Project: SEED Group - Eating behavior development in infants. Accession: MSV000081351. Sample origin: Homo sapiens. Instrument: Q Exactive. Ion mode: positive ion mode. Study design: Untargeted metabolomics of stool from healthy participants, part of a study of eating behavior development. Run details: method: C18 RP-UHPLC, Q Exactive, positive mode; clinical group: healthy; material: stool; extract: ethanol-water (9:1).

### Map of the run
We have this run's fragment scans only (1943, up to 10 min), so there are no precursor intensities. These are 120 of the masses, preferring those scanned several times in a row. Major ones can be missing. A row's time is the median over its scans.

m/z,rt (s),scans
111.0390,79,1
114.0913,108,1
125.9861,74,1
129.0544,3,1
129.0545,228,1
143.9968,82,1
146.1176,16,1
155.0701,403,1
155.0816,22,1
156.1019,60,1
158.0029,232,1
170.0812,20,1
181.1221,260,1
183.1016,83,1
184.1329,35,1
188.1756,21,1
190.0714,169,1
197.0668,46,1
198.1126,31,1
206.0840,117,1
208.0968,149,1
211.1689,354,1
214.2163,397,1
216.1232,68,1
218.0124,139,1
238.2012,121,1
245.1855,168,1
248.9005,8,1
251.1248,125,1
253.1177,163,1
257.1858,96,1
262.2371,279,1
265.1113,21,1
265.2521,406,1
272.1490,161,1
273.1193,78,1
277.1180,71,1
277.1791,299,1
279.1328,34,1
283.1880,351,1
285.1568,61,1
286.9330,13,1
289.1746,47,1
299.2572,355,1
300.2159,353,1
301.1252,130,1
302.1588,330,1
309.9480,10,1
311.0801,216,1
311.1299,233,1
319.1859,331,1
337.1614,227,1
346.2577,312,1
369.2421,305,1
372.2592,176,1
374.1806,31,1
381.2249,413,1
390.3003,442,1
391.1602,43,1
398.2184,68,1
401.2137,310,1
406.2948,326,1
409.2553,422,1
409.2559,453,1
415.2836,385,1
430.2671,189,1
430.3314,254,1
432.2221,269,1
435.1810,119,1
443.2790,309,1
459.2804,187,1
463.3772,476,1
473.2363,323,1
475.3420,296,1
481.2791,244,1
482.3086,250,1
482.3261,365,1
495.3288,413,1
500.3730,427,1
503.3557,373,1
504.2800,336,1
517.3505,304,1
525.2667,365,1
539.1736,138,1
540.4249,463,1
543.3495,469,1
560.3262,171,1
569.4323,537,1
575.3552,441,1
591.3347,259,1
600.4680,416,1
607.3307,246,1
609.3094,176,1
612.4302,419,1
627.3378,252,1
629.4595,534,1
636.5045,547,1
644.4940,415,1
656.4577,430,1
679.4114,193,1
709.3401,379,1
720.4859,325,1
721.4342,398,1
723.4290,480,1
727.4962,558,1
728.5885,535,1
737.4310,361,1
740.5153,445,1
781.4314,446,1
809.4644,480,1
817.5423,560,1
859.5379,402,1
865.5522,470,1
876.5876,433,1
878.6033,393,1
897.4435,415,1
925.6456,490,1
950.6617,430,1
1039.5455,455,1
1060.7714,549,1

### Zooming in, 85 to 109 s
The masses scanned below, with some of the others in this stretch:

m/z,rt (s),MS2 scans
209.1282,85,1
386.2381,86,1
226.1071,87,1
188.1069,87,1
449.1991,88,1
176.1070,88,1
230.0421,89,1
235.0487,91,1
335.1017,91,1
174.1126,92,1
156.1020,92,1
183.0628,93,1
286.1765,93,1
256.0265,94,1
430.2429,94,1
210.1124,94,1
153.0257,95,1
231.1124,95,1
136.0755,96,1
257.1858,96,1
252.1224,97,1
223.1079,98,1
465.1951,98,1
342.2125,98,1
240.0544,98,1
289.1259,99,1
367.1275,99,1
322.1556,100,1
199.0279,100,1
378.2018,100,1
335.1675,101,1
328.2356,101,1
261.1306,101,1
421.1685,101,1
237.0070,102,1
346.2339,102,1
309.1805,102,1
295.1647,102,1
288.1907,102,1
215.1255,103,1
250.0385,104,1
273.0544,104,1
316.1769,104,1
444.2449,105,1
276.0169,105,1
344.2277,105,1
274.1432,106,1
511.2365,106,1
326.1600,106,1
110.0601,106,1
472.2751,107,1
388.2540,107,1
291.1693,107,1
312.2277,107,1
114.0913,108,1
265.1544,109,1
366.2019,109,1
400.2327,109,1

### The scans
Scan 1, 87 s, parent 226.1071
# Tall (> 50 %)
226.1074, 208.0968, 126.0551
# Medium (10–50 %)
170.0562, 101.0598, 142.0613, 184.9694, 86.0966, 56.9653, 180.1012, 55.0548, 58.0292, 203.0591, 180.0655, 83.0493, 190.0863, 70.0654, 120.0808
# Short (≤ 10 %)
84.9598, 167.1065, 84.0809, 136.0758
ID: Ion formula C11H16NO4+; adduct and structure open.
Peak assignments:
  55.0548 = C4H7+
  58.0292 = C2H4NO+
  70.0654 = C4H8N+
  83.0493 = C5H7O+
  84.0809 = C5H10N+
  86.0966 = C5H12N+
  101.0598 = C5H9O2+
  120.0808 = C8H10N+
  126.0551 = C6H8NO2+
  136.0758 = C8H10NO+ loss of C3H6O3
  167.1065 = C10H15O2+ loss of CHNO2
  180.0655 = C9H10NO3+ loss of C2H6O
  180.1012 = C10H14NO2+ loss of CH2O2
  190.0863 = C11H12NO2+ loss of 2 H2O
  208.0968 = C11H14NO3+ loss of H2O
  226.1074 = C11H16NO4+ precursor

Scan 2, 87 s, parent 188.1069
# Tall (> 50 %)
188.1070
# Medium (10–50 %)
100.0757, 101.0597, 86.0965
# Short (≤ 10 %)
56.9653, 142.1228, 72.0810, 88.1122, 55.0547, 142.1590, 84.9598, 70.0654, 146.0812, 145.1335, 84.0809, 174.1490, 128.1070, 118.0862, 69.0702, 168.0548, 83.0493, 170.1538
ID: Tentative composition C12H14NO+.
Peak assignments:
  55.0547 = C4H7+
  69.0702 = C5H9+
  70.0654 = C4H8N+
  72.0810 = C4H10N+
  83.0493 = C5H7O+
  84.0809 = C5H10N+
  100.0757 = C5H10NO+ loss of C7H4
  188.1070 = C12H14NO+ precursor

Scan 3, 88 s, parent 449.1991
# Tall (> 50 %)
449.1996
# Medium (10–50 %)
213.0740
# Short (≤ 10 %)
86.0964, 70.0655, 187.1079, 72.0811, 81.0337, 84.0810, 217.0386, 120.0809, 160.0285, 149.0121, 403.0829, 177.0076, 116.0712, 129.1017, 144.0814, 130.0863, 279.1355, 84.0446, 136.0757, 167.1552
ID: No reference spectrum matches. Formula: undetermined. Small ions: 167.1552 C10H19N2+, 144.0814 C10H10N+, 120.0809 C8H10N+, 116.0712 C5H10NO2+, 86.0964 C5H12N+, 84.0810 C5H10N+, 84.0446 C4H6NO+, 81.0337 C5H5O+, 72.0811 C4H10N+, 70.0655 C4H8N+. Commonly read as 120.0809 (phenylalanine immonium), 86.0964 (leucine or isoleucine immonium), 84.0810 (lysine or pipecolate immonium), though other structures fit.

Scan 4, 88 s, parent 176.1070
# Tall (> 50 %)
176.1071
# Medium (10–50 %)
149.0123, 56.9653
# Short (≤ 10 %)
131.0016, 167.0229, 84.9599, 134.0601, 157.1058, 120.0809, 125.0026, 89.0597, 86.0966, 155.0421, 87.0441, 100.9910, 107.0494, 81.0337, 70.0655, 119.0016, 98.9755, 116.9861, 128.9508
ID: Ion formula C11H14NO+; adduct and structure open. This ion alone may not settle the call.

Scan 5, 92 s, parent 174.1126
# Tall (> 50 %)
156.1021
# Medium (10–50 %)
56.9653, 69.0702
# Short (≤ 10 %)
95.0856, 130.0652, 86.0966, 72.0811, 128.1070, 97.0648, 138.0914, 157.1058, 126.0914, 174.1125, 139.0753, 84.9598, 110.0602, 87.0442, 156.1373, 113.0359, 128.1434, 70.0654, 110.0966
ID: Likely formula C8H15NO3 ([M+H]+, ion C8H16NO3+).
Peak assignments:
  69.0702 = C5H9+
  72.0811 = C4H10N+
  86.0966 = C5H12N+ loss of C3H4O3
  87.0442 = C4H7O2+ loss of C4H9NO
  95.0856 = C7H11+ loss of CH5NO3
  97.0648 = C6H9O+ loss of C2H7NO2
  110.0602 = C6H8NO+
  126.0914 = C7H12NO+ loss of CH4O2
  128.1070 = C7H14NO+ loss of CH2O2
  138.0914 = C8H12NO+ loss of 2 H2O
  139.0753 = C8H11O2+ loss of H2O + NH3
  156.1021 = C8H14NO2+ loss of H2O
  174.1125 = C8H16NO3+ precursor

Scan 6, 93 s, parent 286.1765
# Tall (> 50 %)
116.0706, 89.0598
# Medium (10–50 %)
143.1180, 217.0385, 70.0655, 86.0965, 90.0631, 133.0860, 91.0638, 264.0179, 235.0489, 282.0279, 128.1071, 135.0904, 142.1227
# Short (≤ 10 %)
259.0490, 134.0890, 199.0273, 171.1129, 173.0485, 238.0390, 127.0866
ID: Likely formula C13H23N3O4 ([M+H]+, ion C13H24N3O4+). Likely class: Carboxylic acids and derivatives.
Ranked candidates for C13H23N3O4 [M+H]+:
  Gly-Ile-Pro, CCC(C)C(NC(=O)CN)C(=O)N1CCCC1C(=O)O 42%
  something else 58%
Peak assignments:
  70.0655 = C4H8N+
  86.0965 = C5H12N+
  89.0598 = C4H9O2+
  116.0706 = C5H10NO2+
  127.0866 = C6H11N2O+
  128.1071 = C7H14NO+
  133.0860 = C6H13O3+
  142.1227 = C8H16NO+
  143.1180 = C7H15N2O+
  171.1129 = C8H15N2O2+

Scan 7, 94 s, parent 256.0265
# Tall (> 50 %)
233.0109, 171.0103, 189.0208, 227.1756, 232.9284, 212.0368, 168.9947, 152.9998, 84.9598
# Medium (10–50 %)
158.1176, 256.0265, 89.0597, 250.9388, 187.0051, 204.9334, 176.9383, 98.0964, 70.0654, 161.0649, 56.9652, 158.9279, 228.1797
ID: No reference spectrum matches. Formula: undetermined. Losses from the precursor: CO2 to 212.0368. Small ions: 70.0654 C4H8N+. Commonly read as 70.0654 (proline immonium), though other structures fit.

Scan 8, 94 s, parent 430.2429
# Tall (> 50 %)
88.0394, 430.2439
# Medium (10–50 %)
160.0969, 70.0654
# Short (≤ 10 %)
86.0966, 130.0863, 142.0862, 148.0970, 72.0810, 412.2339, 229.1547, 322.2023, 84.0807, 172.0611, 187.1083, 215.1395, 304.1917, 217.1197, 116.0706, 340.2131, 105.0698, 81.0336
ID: Tentative composition C21H36NO8+. The call may need more than this one scan.
Peak assignments:
  160.0969 = C7H14NO3+
  412.2339 = C21H34NO7+ loss of H2O
  430.2439 = C21H36NO8+ precursor

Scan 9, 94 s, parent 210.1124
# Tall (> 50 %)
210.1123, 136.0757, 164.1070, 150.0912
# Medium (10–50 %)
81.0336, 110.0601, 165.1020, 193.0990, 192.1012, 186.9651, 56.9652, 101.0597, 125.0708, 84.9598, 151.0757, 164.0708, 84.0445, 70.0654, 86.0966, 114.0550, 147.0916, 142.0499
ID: Likely formula C11H15NO3 ([M+H]+, ion C11H16NO3+).
Ranked candidates for C11H15NO3 [M+H]+:
  p-Lactophenetide, CCOc1ccc(NC(=O)C(C)O)cc1 47%
  something else 53%
Peak assignments:
  70.0654 = C4H8N+
  81.0336 = C5H5O+
  84.0445 = C4H6NO+
  86.0966 = C5H12N+
  101.0597 = C5H9O2+
  110.0601 = C6H8NO+
  114.0550 = C5H8NO2+ loss of C6H8O
  136.0757 = C8H10NO+ loss of C3H6O2
  142.0499 = C6H8NO3+ loss of C5H8
  150.0912 = C9H12NO+ loss of C2H4O2
  151.0757 = C9H11O2+ loss of C2H5NO
  164.0708 = C9H10NO2+ loss of C2H6O
  164.1070 = C10H14NO+ loss of CH2O2
  192.1012 = C11H14NO2+ loss of H2O
  210.1123 = C11H16NO3+ precursor

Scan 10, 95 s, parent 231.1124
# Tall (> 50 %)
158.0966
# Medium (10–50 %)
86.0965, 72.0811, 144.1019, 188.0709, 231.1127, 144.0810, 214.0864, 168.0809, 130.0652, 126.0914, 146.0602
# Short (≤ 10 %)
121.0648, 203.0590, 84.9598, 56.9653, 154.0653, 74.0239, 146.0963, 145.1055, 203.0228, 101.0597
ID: Ion formula C13H15N2O2+; adduct and structure open. Likely class: Harmala alkaloids.
Peak assignments:
  72.0811 = C4H10N+
  74.0239 = C2H4NO2+
  101.0597 = C5H9O2+
  121.0648 = C8H9O+
  126.0914 = C7H12NO+
  130.0652 = C9H8N+
  144.0810 = C10H10N+ loss of C3H5NO2
  146.0602 = C9H8NO+ loss of C4H7NO
  146.0963 = C10H12N+ loss of C3H3NO2
  154.0653 = C11H8N+ loss of C2H7NO2
  158.0966 = C11H12N+ loss of C2H3NO2
  168.0809 = C12H10N+ loss of CH5NO2
  188.0709 = C11H10NO2+ loss of C2H5N
  214.0864 = C13H12NO2+ loss of NH3
  231.1127 = C13H15N2O2+ precursor

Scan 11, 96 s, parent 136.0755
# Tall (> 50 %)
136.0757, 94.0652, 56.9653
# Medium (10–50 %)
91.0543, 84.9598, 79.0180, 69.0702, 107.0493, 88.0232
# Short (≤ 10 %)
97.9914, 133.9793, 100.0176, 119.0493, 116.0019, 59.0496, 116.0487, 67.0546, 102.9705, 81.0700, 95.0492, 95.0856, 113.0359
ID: Ion formula C8H10NO+; adduct and structure open.
Peak assignments:
  59.0496 = C3H7O+ loss of C5H3N
  67.0546 = C5H7+ loss of C3H3NO
  69.0702 = C5H9+ loss of C3HNO
  79.0180 = C5H3O+ loss of C3H7N
  81.0700 = C6H9+ loss of C2HNO
  91.0543 = C7H7+ loss of CH3NO
  94.0652 = C6H8N+ loss of C2H2O
  95.0492 = C6H7O+ loss of C2H3N
  107.0493 = C7H7O+ loss of CH3N
  119.0493 = C8H7O+ loss of NH3
  136.0757 = C8H10NO+ precursor

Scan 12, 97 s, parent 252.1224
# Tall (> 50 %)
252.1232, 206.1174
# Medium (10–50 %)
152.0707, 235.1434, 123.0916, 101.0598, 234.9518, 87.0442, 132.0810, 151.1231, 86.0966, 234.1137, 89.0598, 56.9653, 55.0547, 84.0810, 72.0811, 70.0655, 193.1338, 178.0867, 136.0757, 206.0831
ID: Ion formula C13H18NO4+; adduct and structure open.
Peak assignments:
  55.0547 = C4H7+
  70.0655 = C4H8N+
  72.0811 = C4H10N+
  84.0810 = C5H10N+
  86.0966 = C5H12N+
  87.0442 = C4H7O2+
  89.0598 = C4H9O2+
  101.0598 = C5H9O2+
  132.0810 = C9H10N+
  136.0757 = C8H10NO+
  152.0707 = C8H10NO2+
  178.0867 = C10H12NO2+ loss of C3H6O2
  206.1174 = C12H16NO2+ loss of CH2O2
  234.1137 = C13H16NO3+ loss of H2O
  252.1232 = C13H18NO4+ precursor

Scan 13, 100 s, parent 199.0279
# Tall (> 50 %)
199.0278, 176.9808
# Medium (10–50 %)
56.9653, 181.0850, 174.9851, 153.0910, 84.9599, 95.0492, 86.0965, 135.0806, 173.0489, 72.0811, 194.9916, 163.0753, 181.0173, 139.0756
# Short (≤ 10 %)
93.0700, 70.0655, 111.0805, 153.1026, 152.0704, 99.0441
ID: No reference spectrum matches. Formula: undetermined. Losses from the precursor: H2O to 181.0173. Small ions: 95.0492 C6H7O+.

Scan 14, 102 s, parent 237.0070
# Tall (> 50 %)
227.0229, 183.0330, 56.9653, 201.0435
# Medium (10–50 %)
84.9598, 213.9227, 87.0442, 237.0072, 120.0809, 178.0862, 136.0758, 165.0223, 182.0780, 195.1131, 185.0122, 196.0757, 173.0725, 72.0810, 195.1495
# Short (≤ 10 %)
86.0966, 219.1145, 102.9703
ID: Probably not a sample metabolite as such: calcium adduct ion, CaC9H9O5+.

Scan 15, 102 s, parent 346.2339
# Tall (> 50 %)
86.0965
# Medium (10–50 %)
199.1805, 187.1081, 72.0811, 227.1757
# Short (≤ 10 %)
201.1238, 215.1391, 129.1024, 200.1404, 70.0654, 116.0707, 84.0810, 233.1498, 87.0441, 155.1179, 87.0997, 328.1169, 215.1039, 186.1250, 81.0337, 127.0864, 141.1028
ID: Likely formula C16H31N3O5 ([M+H]+, ion C16H32N3O5+). Likely class: Polypeptides.
Peak assignments:
  70.0654 = C4H8N+
  72.0811 = C4H10N+
  84.0810 = C5H10N+
  86.0965 = C5H12N+
  116.0707 = C5H10NO2+
  129.1024 = C6H13N2O+
  187.1081 = C8H15N2O3+
  199.1805 = C11H23N2O+
  201.1238 = C9H17N2O3+
  215.1391 = C10H19N2O3+
  227.1757 = C12H23N2O2+

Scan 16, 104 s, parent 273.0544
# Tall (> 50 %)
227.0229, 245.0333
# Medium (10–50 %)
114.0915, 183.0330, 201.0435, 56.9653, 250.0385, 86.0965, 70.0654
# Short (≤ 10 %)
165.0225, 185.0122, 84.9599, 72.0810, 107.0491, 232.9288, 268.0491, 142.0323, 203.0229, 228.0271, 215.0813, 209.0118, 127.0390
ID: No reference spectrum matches. Formula: undetermined. Small ions: 114.0915 C6H12NO+, 72.0810 C4H10N+, 70.0654 C4H8N+.

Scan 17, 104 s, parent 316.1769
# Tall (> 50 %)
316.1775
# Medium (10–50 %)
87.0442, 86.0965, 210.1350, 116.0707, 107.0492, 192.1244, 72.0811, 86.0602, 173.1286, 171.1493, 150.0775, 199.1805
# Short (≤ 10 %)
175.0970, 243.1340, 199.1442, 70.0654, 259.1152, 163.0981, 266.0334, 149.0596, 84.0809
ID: Ion C16H22N5O2+; neutral C16H21N5O2, RDBE 9; structure open.
Peak assignments:
  70.0654 = C4H8N+
  72.0811 = C4H10N+
  84.0809 = C5H10N+
  86.0602 = C4H8NO+
  86.0965 = C5H12N+
  87.0442 = C4H7O2+
  107.0492 = C7H7O+
  116.0707 = C5H10NO2+
  149.0596 = C9H9O2+
  150.0775 = C6H8N5+
  163.0981 = C8H11N4+
  173.1286 = C8H17N2O2+
  175.0970 = C9H11N4+
  192.1244 = C9H14N5+
  199.1442 = C10H19N2O2+
  210.1350 = C9H16N5O+
  316.1775 = C16H22N5O2+ precursor

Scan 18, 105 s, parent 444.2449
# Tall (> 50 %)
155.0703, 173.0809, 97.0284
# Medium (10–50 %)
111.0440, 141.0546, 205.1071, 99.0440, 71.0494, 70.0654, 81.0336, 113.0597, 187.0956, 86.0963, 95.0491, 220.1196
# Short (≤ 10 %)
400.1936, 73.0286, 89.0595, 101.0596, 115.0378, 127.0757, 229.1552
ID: Likely formula C18H34O11 ([M+NH4]+, ion C18H38NO11+). Likely class: Organooxygen compounds.
Ranked candidates for C18H34O11 [M+NH4]+:
  COCC1OC(OC2C(COC)OC(O)C(OC)C2OC)C(OC)C(OC)C1O 27%
  COCC1OC(OC2C(CO)OC(O)C(OC)C2OC)C(OC)C(OC)C1OC 6%
  something else 67%
Peak assignments:
  71.0494 = C4H7O+
  73.0286 = C3H5O2+
  81.0336 = C5H5O+
  89.0595 = C4H9O2+
  95.0491 = C6H7O+
  97.0284 = C5H5O2+
  99.0440 = C5H7O2+
  101.0596 = C5H9O2+
  111.0440 = C6H7O2+
  113.0597 = C6H9O2+
  127.0757 = C7H11O2+
  141.0546 = C7H9O3+
  155.0703 = C8H11O3+
  173.0809 = C8H13O4+
  187.0956 = C9H15O4+
  205.1071 = C9H17O5+

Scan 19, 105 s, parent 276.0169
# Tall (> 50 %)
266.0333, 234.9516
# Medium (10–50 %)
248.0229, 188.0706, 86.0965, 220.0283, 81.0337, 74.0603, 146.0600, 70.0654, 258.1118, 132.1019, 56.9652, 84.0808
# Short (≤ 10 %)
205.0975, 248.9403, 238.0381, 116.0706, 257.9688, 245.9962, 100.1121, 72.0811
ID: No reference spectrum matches. Formula: undetermined. Losses from the precursor: CO to 248.0229. Small ions: 81.0337 C5H5O+, 74.0603 C3H8NO+, 72.0811 C4H10N+, 70.0654 C4H8N+.

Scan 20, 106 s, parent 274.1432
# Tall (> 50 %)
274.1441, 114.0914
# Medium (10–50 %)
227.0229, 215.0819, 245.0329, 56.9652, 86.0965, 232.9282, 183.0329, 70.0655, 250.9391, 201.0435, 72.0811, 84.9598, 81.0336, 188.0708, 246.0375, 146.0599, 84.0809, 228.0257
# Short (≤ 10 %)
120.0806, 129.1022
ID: Tentative composition C16H20NO3+. A better scan would help confirm this.

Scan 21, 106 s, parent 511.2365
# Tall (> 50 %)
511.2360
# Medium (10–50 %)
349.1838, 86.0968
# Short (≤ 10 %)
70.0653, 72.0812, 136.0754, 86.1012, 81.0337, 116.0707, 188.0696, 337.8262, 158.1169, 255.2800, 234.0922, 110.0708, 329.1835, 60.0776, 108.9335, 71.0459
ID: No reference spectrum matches. Formula: undetermined. Losses from the precursor: C6H10O5 to 349.1838. Small ions: 116.0707 C5H10NO2+, 86.0968 C5H12N+, 81.0337 C5H5O+, 72.0812 C4H10N+, 70.0653 C4H8N+. Commonly read as 86.0968 (leucine or isoleucine immonium), though other structures fit.

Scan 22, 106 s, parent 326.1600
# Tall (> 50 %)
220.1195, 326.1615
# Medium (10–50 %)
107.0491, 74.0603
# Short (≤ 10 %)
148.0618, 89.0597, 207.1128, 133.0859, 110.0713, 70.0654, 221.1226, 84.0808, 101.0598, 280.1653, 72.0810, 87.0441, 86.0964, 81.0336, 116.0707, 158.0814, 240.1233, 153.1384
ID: Tentative composition C17H20N5O2+.
Ranked candidates for C17H19N5O2 [M+H]+:
  4-[[[9-(oxan-2-yl)purin-6-yl]amino]methyl]phenol, Oc1ccc(CNc2ncnc3c2ncn3C2CCCCO2)cc1 43%
  2-[[[9-(oxan-2-yl)purin-6-yl]amino]methyl]phenol, Oc1ccccc1CNc1ncnc2c1ncn2C1CCCCO1 3%
  something else 54%
Peak assignments:
  70.0654 = C4H8N+
  74.0603 = C3H8NO+
  84.0808 = C5H10N+
  107.0491 = C7H7O+
  110.0713 = C5H8N3+
  148.0618 = C6H6N5+
  207.1128 = C11H15N2O2+
  220.1195 = C10H14N5O+
  326.1615 = C17H20N5O2+ precursor

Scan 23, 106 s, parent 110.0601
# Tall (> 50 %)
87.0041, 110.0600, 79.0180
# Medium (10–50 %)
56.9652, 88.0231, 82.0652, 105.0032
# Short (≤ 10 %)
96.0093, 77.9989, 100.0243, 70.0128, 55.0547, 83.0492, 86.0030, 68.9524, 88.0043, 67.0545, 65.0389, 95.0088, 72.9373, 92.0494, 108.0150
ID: Ion formula C6H8NO+; adduct and structure open. Possibly formed in the source. Much of the strong signal is not assigned to this ion.

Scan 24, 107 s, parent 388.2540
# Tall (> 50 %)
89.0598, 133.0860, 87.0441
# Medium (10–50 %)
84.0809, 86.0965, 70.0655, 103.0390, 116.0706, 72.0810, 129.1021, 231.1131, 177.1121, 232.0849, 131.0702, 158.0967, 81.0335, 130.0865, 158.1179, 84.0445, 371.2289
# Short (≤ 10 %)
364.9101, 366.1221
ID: Tentative composition C16H38NO9+. Likely class: Organooxygen compounds.
Peak assignments:
  81.0335 = C5H5O+
  87.0441 = C4H7O2+
  89.0598 = C4H9O2+
  103.0390 = C4H7O3+
  131.0702 = C6H11O3+
  133.0860 = C6H13O3+
  158.0967 = C11H12N+
  158.1179 = C8H16NO2+
  177.1121 = C8H17O4+
  371.2289 = C16H35O9+ loss of NH3

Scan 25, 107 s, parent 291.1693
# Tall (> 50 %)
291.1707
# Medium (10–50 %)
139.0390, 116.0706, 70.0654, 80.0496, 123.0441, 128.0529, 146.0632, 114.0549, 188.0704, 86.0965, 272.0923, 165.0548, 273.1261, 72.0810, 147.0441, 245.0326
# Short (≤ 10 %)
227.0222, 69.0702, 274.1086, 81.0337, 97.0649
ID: Tentative composition C16H23N2O3+. A better scan would help confirm this.
Ranked candidates for C16H23N2O3 [M]+:
  O=C(O)C1CCCN1C(=O)CCCCC[n+]1ccccc1 (in silico) 11%
  something else 89%
Peak assignments:
  69.0702 = C5H9+
  70.0654 = C4H8N+
  72.0810 = C4H10N+
  80.0496 = C5H6N+
  81.0337 = C5H5O+
  86.0965 = C5H12N+
  97.0649 = C6H9O+
  114.0549 = C5H8NO2+
  116.0706 = C5H10NO2+
  123.0441 = C7H7O2+
  139.0390 = C7H7O3+
  147.0441 = C9H7O2+
  165.0548 = C9H9O3+
  188.0704 = C11H10NO2+
  291.1707 = C16H23N2O3+ precursor

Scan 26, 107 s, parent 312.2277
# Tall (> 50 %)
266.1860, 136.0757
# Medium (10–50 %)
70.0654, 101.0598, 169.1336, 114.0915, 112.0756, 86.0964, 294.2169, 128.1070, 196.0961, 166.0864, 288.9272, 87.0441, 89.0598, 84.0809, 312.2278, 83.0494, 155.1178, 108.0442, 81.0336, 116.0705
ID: Likely formula C16H29N3O3 ([M+H]+, ion C16H30N3O3+).
Peak assignments:
  70.0654 = C4H8N+
  81.0336 = C5H5O+
  83.0494 = C5H7O+
  84.0809 = C5H10N+
  86.0964 = C5H12N+
  87.0441 = C4H7O2+
  101.0598 = C5H9O2+
  108.0442 = C6H6NO+
  112.0756 = C6H10NO+
  114.0915 = C6H12NO+
  116.0705 = C5H10NO2+
  128.1070 = C7H14NO+
  136.0757 = C8H10NO+
  155.1178 = C8H15N2O+
  166.0864 = C9H12NO2+
  169.1336 = C9H17N2O+
  196.0961 = C10H14NO3+
  266.1860 = C14H24N3O2+ loss of C2H6O
  294.2169 = C16H28N3O2+ loss of H2O
  312.2278 = C16H30N3O3+ precursor

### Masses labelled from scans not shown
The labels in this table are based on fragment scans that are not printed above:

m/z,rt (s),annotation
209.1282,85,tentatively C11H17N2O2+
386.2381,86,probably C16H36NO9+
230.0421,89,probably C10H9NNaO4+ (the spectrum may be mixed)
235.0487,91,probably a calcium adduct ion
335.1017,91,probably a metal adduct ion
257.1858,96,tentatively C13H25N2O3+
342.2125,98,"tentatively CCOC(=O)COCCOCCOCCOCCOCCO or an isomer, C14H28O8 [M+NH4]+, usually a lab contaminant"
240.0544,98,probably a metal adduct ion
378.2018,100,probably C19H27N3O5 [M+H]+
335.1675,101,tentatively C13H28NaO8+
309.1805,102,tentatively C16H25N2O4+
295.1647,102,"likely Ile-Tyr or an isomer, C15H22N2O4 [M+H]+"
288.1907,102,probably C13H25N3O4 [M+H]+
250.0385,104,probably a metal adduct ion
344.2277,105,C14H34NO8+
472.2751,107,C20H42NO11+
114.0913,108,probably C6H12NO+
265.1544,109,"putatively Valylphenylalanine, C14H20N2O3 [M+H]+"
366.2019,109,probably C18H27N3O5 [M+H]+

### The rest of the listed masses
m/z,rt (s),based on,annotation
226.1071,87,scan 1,C11H16NO4+
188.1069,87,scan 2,tentatively C12H14NO+
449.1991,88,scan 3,unknown
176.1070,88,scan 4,probably C11H14NO+
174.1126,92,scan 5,probably C8H15NO3 [M+H]+
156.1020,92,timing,probably [M+H-H2O]+ of the molecule that gives 174.1126 (C8H15NO3)
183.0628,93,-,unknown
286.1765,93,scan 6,probably C13H23N3O4 [M+H]+
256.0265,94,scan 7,unknown
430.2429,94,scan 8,tentatively C21H36NO8+
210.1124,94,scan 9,probably C11H15NO3 [M+H]+
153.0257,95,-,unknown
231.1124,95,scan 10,C13H15N2O2+
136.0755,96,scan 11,C8H10NO+
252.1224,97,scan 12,C13H18NO4+
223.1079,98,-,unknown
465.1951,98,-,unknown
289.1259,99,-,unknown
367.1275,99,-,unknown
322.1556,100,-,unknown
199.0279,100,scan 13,unknown
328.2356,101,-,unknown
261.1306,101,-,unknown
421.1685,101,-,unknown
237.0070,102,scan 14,probably a calcium adduct ion
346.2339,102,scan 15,probably C16H31N3O5 [M+H]+
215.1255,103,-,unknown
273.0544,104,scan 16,unknown
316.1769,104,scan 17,C16H22N5O2+
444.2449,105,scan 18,probably C18H34O11 [M+NH4]+
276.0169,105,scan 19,unknown
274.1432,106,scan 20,tentatively C16H20NO3+
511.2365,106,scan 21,unknown
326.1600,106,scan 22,tentatively C17H20N5O2+
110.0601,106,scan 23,probably C6H8NO+ (the spectrum may be mixed)
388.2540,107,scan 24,tentatively C16H38NO9+
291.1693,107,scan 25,tentatively C16H23N2O3+
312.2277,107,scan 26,probably C16H29N3O3 [M+H]+
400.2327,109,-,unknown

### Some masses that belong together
- At 92 s, 2 masses probably come from one molecule, C8H15NO3: 174.1126 [M+H]+ and 156.1020 [M+H-H2O]+.